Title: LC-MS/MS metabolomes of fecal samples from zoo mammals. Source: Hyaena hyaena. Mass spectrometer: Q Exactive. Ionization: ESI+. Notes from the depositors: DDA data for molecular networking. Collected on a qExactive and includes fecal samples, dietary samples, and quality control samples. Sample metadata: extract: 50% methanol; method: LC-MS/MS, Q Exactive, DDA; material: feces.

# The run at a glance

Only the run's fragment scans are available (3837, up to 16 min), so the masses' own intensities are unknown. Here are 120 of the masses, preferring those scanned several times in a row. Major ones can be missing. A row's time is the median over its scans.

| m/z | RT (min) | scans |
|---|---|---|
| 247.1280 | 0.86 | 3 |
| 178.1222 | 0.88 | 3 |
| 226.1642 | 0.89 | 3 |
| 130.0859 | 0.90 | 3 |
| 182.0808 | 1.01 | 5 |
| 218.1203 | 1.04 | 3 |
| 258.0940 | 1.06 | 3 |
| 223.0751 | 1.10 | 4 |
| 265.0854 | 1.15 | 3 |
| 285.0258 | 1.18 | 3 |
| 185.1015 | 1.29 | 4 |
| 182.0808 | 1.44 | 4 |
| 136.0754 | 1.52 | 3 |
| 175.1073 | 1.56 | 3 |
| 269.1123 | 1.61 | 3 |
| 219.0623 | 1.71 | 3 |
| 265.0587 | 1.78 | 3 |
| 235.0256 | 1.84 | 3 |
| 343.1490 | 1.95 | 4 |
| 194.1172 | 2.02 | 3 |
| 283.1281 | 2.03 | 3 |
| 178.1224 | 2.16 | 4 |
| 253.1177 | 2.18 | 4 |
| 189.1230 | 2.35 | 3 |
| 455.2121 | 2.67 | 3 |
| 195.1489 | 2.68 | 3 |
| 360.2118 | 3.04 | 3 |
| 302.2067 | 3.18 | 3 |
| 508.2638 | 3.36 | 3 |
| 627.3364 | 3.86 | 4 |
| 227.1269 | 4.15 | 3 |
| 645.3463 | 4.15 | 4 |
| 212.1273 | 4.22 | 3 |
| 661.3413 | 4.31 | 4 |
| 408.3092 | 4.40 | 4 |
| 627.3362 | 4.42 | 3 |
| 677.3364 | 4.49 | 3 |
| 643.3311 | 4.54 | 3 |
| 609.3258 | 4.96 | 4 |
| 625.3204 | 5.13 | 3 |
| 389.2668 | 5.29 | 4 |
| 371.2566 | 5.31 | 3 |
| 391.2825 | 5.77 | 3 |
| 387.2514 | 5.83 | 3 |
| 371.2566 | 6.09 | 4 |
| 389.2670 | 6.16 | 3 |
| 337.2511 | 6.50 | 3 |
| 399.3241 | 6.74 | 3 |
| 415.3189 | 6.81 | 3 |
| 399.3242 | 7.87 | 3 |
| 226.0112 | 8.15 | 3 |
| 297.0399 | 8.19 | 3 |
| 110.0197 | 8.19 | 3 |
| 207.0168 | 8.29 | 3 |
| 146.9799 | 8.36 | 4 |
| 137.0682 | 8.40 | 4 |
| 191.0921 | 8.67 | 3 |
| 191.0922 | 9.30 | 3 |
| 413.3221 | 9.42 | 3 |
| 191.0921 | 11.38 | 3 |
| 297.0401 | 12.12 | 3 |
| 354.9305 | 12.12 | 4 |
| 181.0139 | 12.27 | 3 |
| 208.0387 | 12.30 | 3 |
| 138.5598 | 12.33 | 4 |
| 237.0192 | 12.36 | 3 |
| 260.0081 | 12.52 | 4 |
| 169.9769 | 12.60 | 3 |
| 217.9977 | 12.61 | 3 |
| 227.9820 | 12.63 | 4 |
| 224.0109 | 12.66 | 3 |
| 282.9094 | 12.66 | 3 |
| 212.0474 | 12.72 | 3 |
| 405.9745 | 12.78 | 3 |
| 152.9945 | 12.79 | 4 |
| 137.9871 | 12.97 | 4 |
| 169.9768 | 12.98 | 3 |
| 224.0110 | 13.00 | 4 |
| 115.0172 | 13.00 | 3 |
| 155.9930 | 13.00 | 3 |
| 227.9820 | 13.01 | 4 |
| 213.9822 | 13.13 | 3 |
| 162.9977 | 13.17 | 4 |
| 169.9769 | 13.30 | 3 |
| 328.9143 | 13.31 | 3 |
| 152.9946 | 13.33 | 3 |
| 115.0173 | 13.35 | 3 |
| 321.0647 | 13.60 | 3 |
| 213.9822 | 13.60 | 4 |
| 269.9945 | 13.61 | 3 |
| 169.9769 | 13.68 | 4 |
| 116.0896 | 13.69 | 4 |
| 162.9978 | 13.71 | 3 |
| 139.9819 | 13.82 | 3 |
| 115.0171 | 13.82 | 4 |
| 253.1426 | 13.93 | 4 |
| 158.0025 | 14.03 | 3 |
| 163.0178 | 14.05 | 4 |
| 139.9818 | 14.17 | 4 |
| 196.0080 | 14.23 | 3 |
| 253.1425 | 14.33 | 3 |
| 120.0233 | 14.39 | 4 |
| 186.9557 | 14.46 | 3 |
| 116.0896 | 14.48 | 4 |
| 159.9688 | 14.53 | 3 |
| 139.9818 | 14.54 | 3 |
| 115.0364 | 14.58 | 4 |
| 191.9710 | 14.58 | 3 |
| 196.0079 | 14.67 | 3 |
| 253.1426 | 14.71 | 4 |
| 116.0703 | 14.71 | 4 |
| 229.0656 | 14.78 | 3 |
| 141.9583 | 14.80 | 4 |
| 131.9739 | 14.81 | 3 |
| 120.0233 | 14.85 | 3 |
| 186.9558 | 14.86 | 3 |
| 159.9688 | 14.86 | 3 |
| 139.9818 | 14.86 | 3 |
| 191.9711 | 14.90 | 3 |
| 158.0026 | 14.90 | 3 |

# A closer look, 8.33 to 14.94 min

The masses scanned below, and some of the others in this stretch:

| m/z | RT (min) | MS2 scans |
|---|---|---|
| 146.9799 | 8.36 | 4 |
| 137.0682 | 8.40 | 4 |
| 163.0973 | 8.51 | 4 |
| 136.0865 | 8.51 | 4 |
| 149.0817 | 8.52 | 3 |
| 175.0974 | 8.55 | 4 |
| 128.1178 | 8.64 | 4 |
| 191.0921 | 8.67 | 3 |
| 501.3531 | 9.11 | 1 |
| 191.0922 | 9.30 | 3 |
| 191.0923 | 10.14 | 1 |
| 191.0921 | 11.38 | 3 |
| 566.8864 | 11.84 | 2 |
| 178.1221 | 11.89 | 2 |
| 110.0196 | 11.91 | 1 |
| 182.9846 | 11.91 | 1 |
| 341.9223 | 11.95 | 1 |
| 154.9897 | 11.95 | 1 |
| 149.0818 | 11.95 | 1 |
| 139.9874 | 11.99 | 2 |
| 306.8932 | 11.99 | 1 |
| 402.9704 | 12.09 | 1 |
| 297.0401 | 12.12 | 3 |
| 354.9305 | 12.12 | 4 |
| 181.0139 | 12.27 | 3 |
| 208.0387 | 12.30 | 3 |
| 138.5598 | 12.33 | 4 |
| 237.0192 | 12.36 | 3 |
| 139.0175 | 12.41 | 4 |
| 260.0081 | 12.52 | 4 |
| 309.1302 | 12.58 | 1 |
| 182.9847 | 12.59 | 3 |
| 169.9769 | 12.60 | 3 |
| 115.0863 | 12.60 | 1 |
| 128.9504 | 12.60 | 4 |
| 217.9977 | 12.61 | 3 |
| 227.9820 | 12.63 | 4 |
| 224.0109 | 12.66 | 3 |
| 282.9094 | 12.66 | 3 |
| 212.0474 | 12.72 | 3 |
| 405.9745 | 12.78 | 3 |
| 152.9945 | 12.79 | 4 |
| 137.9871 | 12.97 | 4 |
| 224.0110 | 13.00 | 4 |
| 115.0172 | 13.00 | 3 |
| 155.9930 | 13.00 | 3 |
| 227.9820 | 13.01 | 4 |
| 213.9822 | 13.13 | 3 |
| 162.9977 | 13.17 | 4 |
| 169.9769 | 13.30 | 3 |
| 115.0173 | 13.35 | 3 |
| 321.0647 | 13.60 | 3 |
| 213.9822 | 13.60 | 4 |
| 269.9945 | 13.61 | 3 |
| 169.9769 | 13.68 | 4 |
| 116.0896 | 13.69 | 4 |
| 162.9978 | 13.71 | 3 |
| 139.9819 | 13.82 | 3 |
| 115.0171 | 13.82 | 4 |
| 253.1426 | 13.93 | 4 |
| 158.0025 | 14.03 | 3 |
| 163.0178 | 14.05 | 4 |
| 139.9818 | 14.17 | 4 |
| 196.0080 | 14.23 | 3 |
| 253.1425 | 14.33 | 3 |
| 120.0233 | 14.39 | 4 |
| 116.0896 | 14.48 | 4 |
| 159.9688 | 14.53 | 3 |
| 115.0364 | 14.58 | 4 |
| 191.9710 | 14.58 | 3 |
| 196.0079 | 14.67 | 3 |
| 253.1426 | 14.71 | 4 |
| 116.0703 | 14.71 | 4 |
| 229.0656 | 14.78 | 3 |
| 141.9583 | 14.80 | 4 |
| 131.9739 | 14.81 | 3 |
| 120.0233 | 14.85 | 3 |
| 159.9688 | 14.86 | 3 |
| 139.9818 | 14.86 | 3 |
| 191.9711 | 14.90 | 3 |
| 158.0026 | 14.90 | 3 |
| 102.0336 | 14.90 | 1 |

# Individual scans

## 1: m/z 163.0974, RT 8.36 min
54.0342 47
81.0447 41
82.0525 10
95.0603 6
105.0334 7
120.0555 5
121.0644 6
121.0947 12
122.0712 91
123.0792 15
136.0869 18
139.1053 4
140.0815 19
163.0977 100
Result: Ion formula C8H11N4+; adduct and structure open. Estimated probability 1.00.
Peak assignments:
- 163.0977 C8H11N4+ (precursor)
- 136.0869 C7H10N3+ (loss of HCN)
- 123.0792 C6H9N3+•
- 122.0712 C6H8N3+ (loss of C2H3N)
- 120.0555 C6H6N3+ (loss of C2H5N)
- 95.0603 C5H7N2+ (loss of C3H4N2)
- 81.0447 C4H5N2+ (loss of C4H6N2)
- 54.0342 C3H4N+ (loss of C5H7N3)

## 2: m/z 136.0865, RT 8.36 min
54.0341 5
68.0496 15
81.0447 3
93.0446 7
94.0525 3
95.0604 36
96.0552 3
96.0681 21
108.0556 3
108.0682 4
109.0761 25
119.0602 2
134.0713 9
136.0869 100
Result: Ion formula C7H10N3+; adduct and structure open. Estimated probability 1.00.
Peak assignments:
- 136.0869 C7H10N3+ (precursor)
- 119.0602 C7H7N2+ (loss of NH3)
- 109.0761 C6H9N2+ (loss of HCN)
- 108.0556 C5H6N3+ (loss of C2H4)
- 96.0552 C4H6N3+ (loss of C3H4)
- 95.0604 C5H7N2+ (loss of C2H3N)
- 93.0446 C5H5N2+ (loss of C2H5N)
- 81.0447 C4H5N2+ (loss of C3H5N)
- 68.0496 C4H6N+ (loss of C3H4N2)
- 54.0341 C3H4N+ (loss of C4H6N2)

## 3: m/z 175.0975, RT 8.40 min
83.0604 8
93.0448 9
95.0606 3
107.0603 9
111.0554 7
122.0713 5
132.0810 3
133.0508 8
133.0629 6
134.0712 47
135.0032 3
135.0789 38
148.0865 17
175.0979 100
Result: Ion formula C9H11N4+; adduct and structure open. Estimated probability 1.00.
Peak assignments:
- 175.0979 C9H11N4+ (precursor)
- 148.0865 C8H10N3+ (loss of HCN)
- 135.0789 C7H9N3+•
- 134.0712 C7H8N3+ (loss of C2H3N)
- 133.0629 C7H7N3+•
- 133.0508 C6H5N4+ (loss of C3H6)
- 122.0713 C6H8N3+ (loss of C3H3N)
- 107.0603 C6H7N2+ (loss of C3H4N2)
- 95.0606 C5H7N2+ (loss of C4H4N2)
- 93.0448 C5H5N2+ (loss of C4H6N2)
- 83.0604 C4H7N2+ (loss of C5H4N2)

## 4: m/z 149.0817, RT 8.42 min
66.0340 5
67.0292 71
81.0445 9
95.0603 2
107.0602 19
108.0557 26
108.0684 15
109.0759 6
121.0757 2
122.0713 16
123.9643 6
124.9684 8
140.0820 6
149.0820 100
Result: Ion formula C7H9N4+; adduct and structure open. Estimated probability 1.00.
Peak assignments:
- 149.0820 C7H9N4+ (precursor)
- 122.0713 C6H8N3+ (loss of HCN)
- 109.0759 C6H9N2+ (loss of CN2)
- 108.0684 C6H8N2+•
- 108.0557 C5H6N3+ (loss of C2H3N)
- 107.0602 C6H7N2+ (loss of CH2N2)
- 81.0445 C4H5N2+ (loss of C3H4N2)
- 67.0292 C3H3N2+ (loss of C4H6N2)
- 66.0340 C4H4N+ (loss of C3H5N3)

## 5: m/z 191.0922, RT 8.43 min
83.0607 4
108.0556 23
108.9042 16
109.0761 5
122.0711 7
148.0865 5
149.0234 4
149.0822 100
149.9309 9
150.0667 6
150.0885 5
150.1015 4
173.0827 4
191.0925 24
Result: Ion formula C9H11N4O+; adduct and structure open. Estimated probability 0.99.
Peak assignments:
- 191.0925 C9H11N4O+ (precursor)
- 173.0827 C9H9N4+ (loss of H2O)
- 150.0667 C7H8N3O+ (loss of C2H3N)
- 149.0822 C7H9N4+ (loss of C2H2O)
- 148.0865 C8H10N3+ (loss of HNCO)
- 122.0711 C6H8N3+ (loss of C3H3NO)
- 109.0761 C6H9N2+ (loss of C3H2N2O)
- 108.0556 C5H6N3+ (loss of C4H5NO)
- 83.0607 C4H7N2+ (loss of C5H4N2O)

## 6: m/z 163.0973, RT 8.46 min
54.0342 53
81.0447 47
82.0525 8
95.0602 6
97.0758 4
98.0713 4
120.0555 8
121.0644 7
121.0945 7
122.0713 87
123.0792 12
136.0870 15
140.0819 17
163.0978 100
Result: Ion formula C8H11N4+; adduct and structure open. Estimated probability 1.00.
Peak assignments:
- 163.0978 C8H11N4+ (precursor)
- 136.0870 C7H10N3+ (loss of HCN)
- 123.0792 C6H9N3+•
- 122.0713 C6H8N3+ (loss of C2H3N)
- 120.0555 C6H6N3+ (loss of C2H5N)
- 98.0713 C4H8N3+ (loss of C4H3N)
- 97.0758 C5H9N2+ (loss of C3H2N2)
- 95.0602 C5H7N2+ (loss of C3H4N2)
- 81.0447 C4H5N2+ (loss of C4H6N2)
- 54.0342 C3H4N+ (loss of C5H7N3)

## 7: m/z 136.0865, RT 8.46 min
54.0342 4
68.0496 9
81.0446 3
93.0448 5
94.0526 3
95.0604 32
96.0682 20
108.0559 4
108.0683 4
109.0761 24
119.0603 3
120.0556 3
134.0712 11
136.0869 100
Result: Ion formula C7H10N3+; adduct and structure open. Estimated probability 1.00.
Peak assignments:
- 136.0869 C7H10N3+ (precursor)
- 120.0556 C6H6N3+ (loss of CH4)
- 119.0603 C7H7N2+ (loss of NH3)
- 109.0761 C6H9N2+ (loss of HCN)
- 108.0683 C6H8N2+•
- 108.0559 C5H6N3+ (loss of C2H4)
- 95.0604 C5H7N2+ (loss of C2H3N)
- 93.0448 C5H5N2+ (loss of C2H5N)
- 81.0446 C4H5N2+ (loss of C3H5N)
- 68.0496 C4H6N+ (loss of C3H4N2)
- 54.0342 C3H4N+ (loss of C4H6N2)

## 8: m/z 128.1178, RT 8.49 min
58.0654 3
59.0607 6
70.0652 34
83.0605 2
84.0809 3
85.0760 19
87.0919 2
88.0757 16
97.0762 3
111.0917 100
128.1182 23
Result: Ion formula C6H14N3+; adduct and structure open. Estimated probability 1.00.
Peak assignments:
- 128.1182 C6H14N3+ (precursor)
- 111.0917 C6H11N2+ (loss of NH3)
- 85.0760 C4H9N2+ (loss of C2H5N)
- 70.0652 C4H8N+ (loss of C2H6N2)
- 59.0607 C2H7N2+ (loss of C4H7N)
Structure candidates for C6H13N3 [M+H]+, most likely first:
- 2-(2-methyl-4,5-dihydroimidazol-1-yl)ethanamine, CC1=NCCN1CCN: 23%
- (2-methyl-1,4,5,6-tetrahydropyrimidin-6-yl)methanamine, CC1=NCCC(CN)N1: 12%
- other: 65%

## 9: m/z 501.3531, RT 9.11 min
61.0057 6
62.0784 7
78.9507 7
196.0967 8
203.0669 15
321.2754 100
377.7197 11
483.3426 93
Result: Ion C29H50NaO5+, likely [M+Na]+ of C29H50O5; structure open. Estimated probability 0.84.
Peak assignments:
- 483.3426 C29H48NaO4+ (loss of H2O)
- 321.2754 C19H38NaO2+ (loss of C10H12O3)
- 203.0669 C10H12NaO3+

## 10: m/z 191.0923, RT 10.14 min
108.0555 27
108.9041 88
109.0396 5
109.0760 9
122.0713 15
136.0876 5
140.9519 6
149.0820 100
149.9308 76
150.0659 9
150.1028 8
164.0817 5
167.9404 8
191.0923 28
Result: Ion formula C9H11N4O+; adduct and structure open.

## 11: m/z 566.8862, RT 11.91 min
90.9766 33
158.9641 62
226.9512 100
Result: Likely salt cluster ion. Estimated probability 0.80.

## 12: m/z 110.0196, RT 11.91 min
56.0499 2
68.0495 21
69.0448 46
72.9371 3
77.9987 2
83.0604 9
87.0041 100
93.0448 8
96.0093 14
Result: Likely inorganic or metal-containing ion. This scan alone may not settle the call. Estimated probability 0.90.

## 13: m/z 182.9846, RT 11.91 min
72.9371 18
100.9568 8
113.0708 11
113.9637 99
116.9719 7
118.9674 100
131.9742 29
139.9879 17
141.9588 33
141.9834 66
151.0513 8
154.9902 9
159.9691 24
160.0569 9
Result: Likely inorganic or metal-containing ion. Estimated probability 0.80.

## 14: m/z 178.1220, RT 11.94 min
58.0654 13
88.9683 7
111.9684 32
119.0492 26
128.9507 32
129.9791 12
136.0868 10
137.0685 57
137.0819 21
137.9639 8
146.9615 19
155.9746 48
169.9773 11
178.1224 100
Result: Ion formula probably C11H16NO+. This scan alone may not settle the call. Much of the strong signal is not assigned to this ion.

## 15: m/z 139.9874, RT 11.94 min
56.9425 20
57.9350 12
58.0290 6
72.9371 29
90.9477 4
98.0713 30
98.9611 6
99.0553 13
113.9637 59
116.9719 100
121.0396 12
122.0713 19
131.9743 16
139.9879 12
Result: Likely inorganic or metal-containing ion. This scan alone may not settle the call. Estimated probability 0.78.

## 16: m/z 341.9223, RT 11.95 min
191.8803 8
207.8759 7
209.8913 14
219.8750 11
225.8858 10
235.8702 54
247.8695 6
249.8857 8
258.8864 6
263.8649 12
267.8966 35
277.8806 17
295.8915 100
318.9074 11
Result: Likely inorganic or metal-containing ion. Estimated probability 0.80.

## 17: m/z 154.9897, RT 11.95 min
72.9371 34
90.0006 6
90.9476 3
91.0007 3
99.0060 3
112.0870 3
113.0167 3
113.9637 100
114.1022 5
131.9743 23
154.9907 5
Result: Likely iron adduct ion: FeC4H7N2O+. Estimated probability 0.91.

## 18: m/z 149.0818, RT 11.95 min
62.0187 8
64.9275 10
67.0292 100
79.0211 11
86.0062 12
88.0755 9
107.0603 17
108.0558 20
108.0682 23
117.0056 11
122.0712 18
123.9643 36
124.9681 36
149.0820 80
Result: Ion C7H9N4+, likely [M+H]+ of C7H8N4; structure open. This scan alone may not settle the call. Estimated probability 0.77.
Peak assignments:
- 149.0820 C7H9N4+ (precursor)
- 122.0712 C6H8N3+ (loss of HCN)
- 108.0682 C6H8N2+•
- 108.0558 C5H6N3+ (loss of C2H3N)
- 107.0603 C6H7N2+ (loss of CH2N2)
- 67.0292 C3H3N2+ (loss of C4H6N2)
Structure candidates for C7H8N4 [M+H]+, most likely first:
- 3,4-dimethylpyrazolo[5,1-c][1,2,4]triazine, Cc1nnc2ccnn2c1C: 11%
- (4,6-Dimethylpyrimidin-2-yl)cyanamide, Cc1cc(C)nc(NC#N)n1: 4%
- 4-amino-2,6-dimethylpyrimidine-5-carbonitrile, Cc1nc(C)c(C#N)c(N)n1: 3%
- other: 82%

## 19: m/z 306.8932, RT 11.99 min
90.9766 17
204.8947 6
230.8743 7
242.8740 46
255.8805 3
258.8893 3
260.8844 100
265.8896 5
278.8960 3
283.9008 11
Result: Likely inorganic or metal-containing ion. Estimated probability 0.80.

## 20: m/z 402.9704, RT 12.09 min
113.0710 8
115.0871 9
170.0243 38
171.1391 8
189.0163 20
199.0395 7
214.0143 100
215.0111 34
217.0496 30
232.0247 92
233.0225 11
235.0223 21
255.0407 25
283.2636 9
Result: Low-mass fragments fit 115.0871 C5H11N2O+, 113.0710 C5H9N2O+. No formula scored well. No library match.

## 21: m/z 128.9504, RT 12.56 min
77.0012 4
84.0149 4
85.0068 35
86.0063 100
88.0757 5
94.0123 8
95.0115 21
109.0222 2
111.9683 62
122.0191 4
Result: Likely inorganic or metal-containing ion. This scan alone may not settle the call. Estimated probability 0.78.

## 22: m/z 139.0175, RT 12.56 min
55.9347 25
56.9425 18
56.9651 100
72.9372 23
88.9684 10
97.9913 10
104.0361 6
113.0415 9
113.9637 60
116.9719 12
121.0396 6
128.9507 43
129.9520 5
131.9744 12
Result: Likely inorganic or metal-containing ion. Estimated probability 0.80.

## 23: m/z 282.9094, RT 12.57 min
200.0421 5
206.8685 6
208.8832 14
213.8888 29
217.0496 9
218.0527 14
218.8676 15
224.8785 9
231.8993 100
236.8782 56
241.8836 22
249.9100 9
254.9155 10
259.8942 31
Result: Likely inorganic or metal-containing ion. Estimated probability 0.80.

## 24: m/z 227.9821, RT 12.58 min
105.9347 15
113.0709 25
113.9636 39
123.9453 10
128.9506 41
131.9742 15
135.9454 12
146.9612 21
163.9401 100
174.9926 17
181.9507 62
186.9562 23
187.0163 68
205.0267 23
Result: Likely inorganic or metal-containing ion. Estimated probability 0.80.

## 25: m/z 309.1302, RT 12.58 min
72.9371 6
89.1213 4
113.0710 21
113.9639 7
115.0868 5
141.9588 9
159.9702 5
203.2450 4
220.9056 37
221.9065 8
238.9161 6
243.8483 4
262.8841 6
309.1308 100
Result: Low-mass fragments fit 115.0868 C5H11N2O+, 113.0710 C5H9N2O+. No formula scored well. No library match.

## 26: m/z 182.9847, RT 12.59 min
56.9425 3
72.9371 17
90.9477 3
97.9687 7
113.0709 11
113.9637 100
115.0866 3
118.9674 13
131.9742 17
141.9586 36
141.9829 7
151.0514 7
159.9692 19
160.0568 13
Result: Likely inorganic or metal-containing ion. Estimated probability 0.80.

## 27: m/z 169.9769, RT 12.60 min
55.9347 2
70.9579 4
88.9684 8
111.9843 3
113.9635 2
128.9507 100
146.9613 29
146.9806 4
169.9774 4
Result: Likely inorganic or metal-containing ion. Estimated probability 0.80.

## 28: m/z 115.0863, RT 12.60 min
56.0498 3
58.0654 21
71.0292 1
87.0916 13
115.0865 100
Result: Tentatively 1,3-Dimethyl-2-imidazolidinone, CN1CCN(C)C1=O (C5H10N2O, [M+H]+). Estimated probability 0.68.
Peak assignments:
- 115.0865 C5H11N2O+ (precursor)
- 87.0916 C4H11N2+ (loss of CO)
- 58.0654 C3H8N+ (loss of C2H3NO)
- 56.0498 C3H6N+ (loss of C2H5NO)
Structure candidates for C5H10N2O [M+H]+, most likely first:
- 1,3-Dimethyl-2-imidazolidinone, CN1CCN(C)C1=O: 68%
- 1-methylpiperazin-2-one, CN1CCNCC1=O: 7%
- other: 25%

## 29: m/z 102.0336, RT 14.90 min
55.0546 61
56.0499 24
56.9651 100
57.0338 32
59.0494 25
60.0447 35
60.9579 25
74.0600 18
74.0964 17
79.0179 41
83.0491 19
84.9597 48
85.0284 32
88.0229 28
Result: No formula scored well. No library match.

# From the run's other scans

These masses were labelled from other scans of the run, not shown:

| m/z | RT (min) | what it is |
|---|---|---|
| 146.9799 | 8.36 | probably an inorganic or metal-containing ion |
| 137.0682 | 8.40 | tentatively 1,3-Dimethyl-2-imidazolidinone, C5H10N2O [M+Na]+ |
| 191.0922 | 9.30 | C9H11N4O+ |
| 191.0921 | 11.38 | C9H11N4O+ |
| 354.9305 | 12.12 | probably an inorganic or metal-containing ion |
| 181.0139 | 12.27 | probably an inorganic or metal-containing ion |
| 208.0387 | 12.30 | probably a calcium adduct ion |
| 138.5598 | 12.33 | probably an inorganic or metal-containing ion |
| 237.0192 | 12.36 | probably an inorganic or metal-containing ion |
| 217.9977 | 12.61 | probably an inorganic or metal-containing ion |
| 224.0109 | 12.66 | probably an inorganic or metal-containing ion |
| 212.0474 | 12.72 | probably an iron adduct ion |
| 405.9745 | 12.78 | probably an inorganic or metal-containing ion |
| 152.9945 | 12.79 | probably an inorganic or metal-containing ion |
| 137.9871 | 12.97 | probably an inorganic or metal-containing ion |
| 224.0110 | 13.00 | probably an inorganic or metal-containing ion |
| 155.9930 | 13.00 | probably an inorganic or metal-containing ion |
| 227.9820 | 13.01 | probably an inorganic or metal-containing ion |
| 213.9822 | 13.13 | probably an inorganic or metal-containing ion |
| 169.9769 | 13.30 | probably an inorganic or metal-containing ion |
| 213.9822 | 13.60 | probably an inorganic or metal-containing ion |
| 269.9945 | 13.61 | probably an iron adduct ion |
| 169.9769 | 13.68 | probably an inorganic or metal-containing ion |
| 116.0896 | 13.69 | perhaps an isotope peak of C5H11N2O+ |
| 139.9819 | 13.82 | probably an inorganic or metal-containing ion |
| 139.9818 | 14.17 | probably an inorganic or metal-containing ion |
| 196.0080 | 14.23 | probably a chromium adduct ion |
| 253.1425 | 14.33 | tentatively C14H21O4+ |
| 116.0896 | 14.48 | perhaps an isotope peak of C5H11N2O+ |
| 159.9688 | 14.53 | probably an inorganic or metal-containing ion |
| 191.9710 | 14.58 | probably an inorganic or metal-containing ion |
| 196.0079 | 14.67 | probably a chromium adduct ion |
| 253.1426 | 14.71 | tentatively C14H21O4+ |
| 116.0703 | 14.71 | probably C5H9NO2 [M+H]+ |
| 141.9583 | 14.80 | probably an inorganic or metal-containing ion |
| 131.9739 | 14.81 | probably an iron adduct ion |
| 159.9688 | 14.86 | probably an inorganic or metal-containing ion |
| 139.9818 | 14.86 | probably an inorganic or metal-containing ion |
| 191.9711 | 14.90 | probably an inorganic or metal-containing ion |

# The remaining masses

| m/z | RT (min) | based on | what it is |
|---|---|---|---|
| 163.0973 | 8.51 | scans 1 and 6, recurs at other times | C8H11N4+ (perhaps background, or a peak's tail) |
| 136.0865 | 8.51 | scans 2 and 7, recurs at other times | C7H10N3+ (perhaps background, or a peak's tail) |
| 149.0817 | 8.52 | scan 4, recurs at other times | C7H9N4+ (perhaps background, or a peak's tail) |
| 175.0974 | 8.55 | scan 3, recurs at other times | C9H11N4+ (perhaps background, or a peak's tail) |
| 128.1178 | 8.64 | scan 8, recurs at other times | C6H14N3+ (perhaps background, or a peak's tail) |
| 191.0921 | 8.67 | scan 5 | C9H11N4O+ |
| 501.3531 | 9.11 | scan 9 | probably C29H50O5 [M+Na]+ |
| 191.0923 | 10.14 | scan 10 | probably C9H11N4O+ |
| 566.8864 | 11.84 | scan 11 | probably a salt cluster ion |
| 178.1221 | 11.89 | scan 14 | tentatively C11H16NO+ (the spectrum may be mixed) |
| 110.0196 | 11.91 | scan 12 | probably an inorganic or metal-containing ion |
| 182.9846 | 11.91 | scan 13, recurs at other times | probably an inorganic or metal-containing ion (perhaps background, or a peak's tail) |
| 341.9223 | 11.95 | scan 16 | probably an inorganic or metal-containing ion |
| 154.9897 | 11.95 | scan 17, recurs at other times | probably an iron adduct ion (perhaps background, or a peak's tail) |
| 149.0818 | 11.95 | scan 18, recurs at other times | probably C7H8N4 [M+H]+ (perhaps background, or a peak's tail) |
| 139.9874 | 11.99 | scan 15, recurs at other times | probably an inorganic or metal-containing ion (perhaps background, or a peak's tail) |
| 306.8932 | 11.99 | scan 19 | probably an inorganic or metal-containing ion |
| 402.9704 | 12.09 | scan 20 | unlabelled |
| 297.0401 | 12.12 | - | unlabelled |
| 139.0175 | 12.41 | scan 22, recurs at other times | probably an inorganic or metal-containing ion (perhaps background, or a peak's tail) |
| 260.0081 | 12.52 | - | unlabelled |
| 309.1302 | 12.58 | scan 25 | unlabelled |
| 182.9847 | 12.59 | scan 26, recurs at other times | probably an inorganic or metal-containing ion (perhaps background, or a peak's tail) |
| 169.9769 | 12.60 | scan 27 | probably an inorganic or metal-containing ion |
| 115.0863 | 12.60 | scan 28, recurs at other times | tentatively 1,3-Dimethyl-2-imidazolidinone, C5H10N2O [M+H]+ (perhaps background, or a peak's tail) |
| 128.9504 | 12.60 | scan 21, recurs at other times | probably an inorganic or metal-containing ion (perhaps background, or a peak's tail) |
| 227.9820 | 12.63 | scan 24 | probably an inorganic or metal-containing ion |
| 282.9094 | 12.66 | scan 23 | probably an inorganic or metal-containing ion |
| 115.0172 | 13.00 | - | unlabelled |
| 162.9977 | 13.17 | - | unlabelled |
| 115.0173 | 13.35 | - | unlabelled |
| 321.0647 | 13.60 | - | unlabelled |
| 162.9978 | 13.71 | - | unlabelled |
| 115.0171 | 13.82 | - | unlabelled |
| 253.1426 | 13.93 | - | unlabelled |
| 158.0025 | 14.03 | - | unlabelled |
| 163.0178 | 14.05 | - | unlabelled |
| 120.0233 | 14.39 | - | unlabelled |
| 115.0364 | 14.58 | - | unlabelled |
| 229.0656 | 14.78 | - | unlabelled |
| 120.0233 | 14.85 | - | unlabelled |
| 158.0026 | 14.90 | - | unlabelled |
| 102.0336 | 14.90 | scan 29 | unlabelled |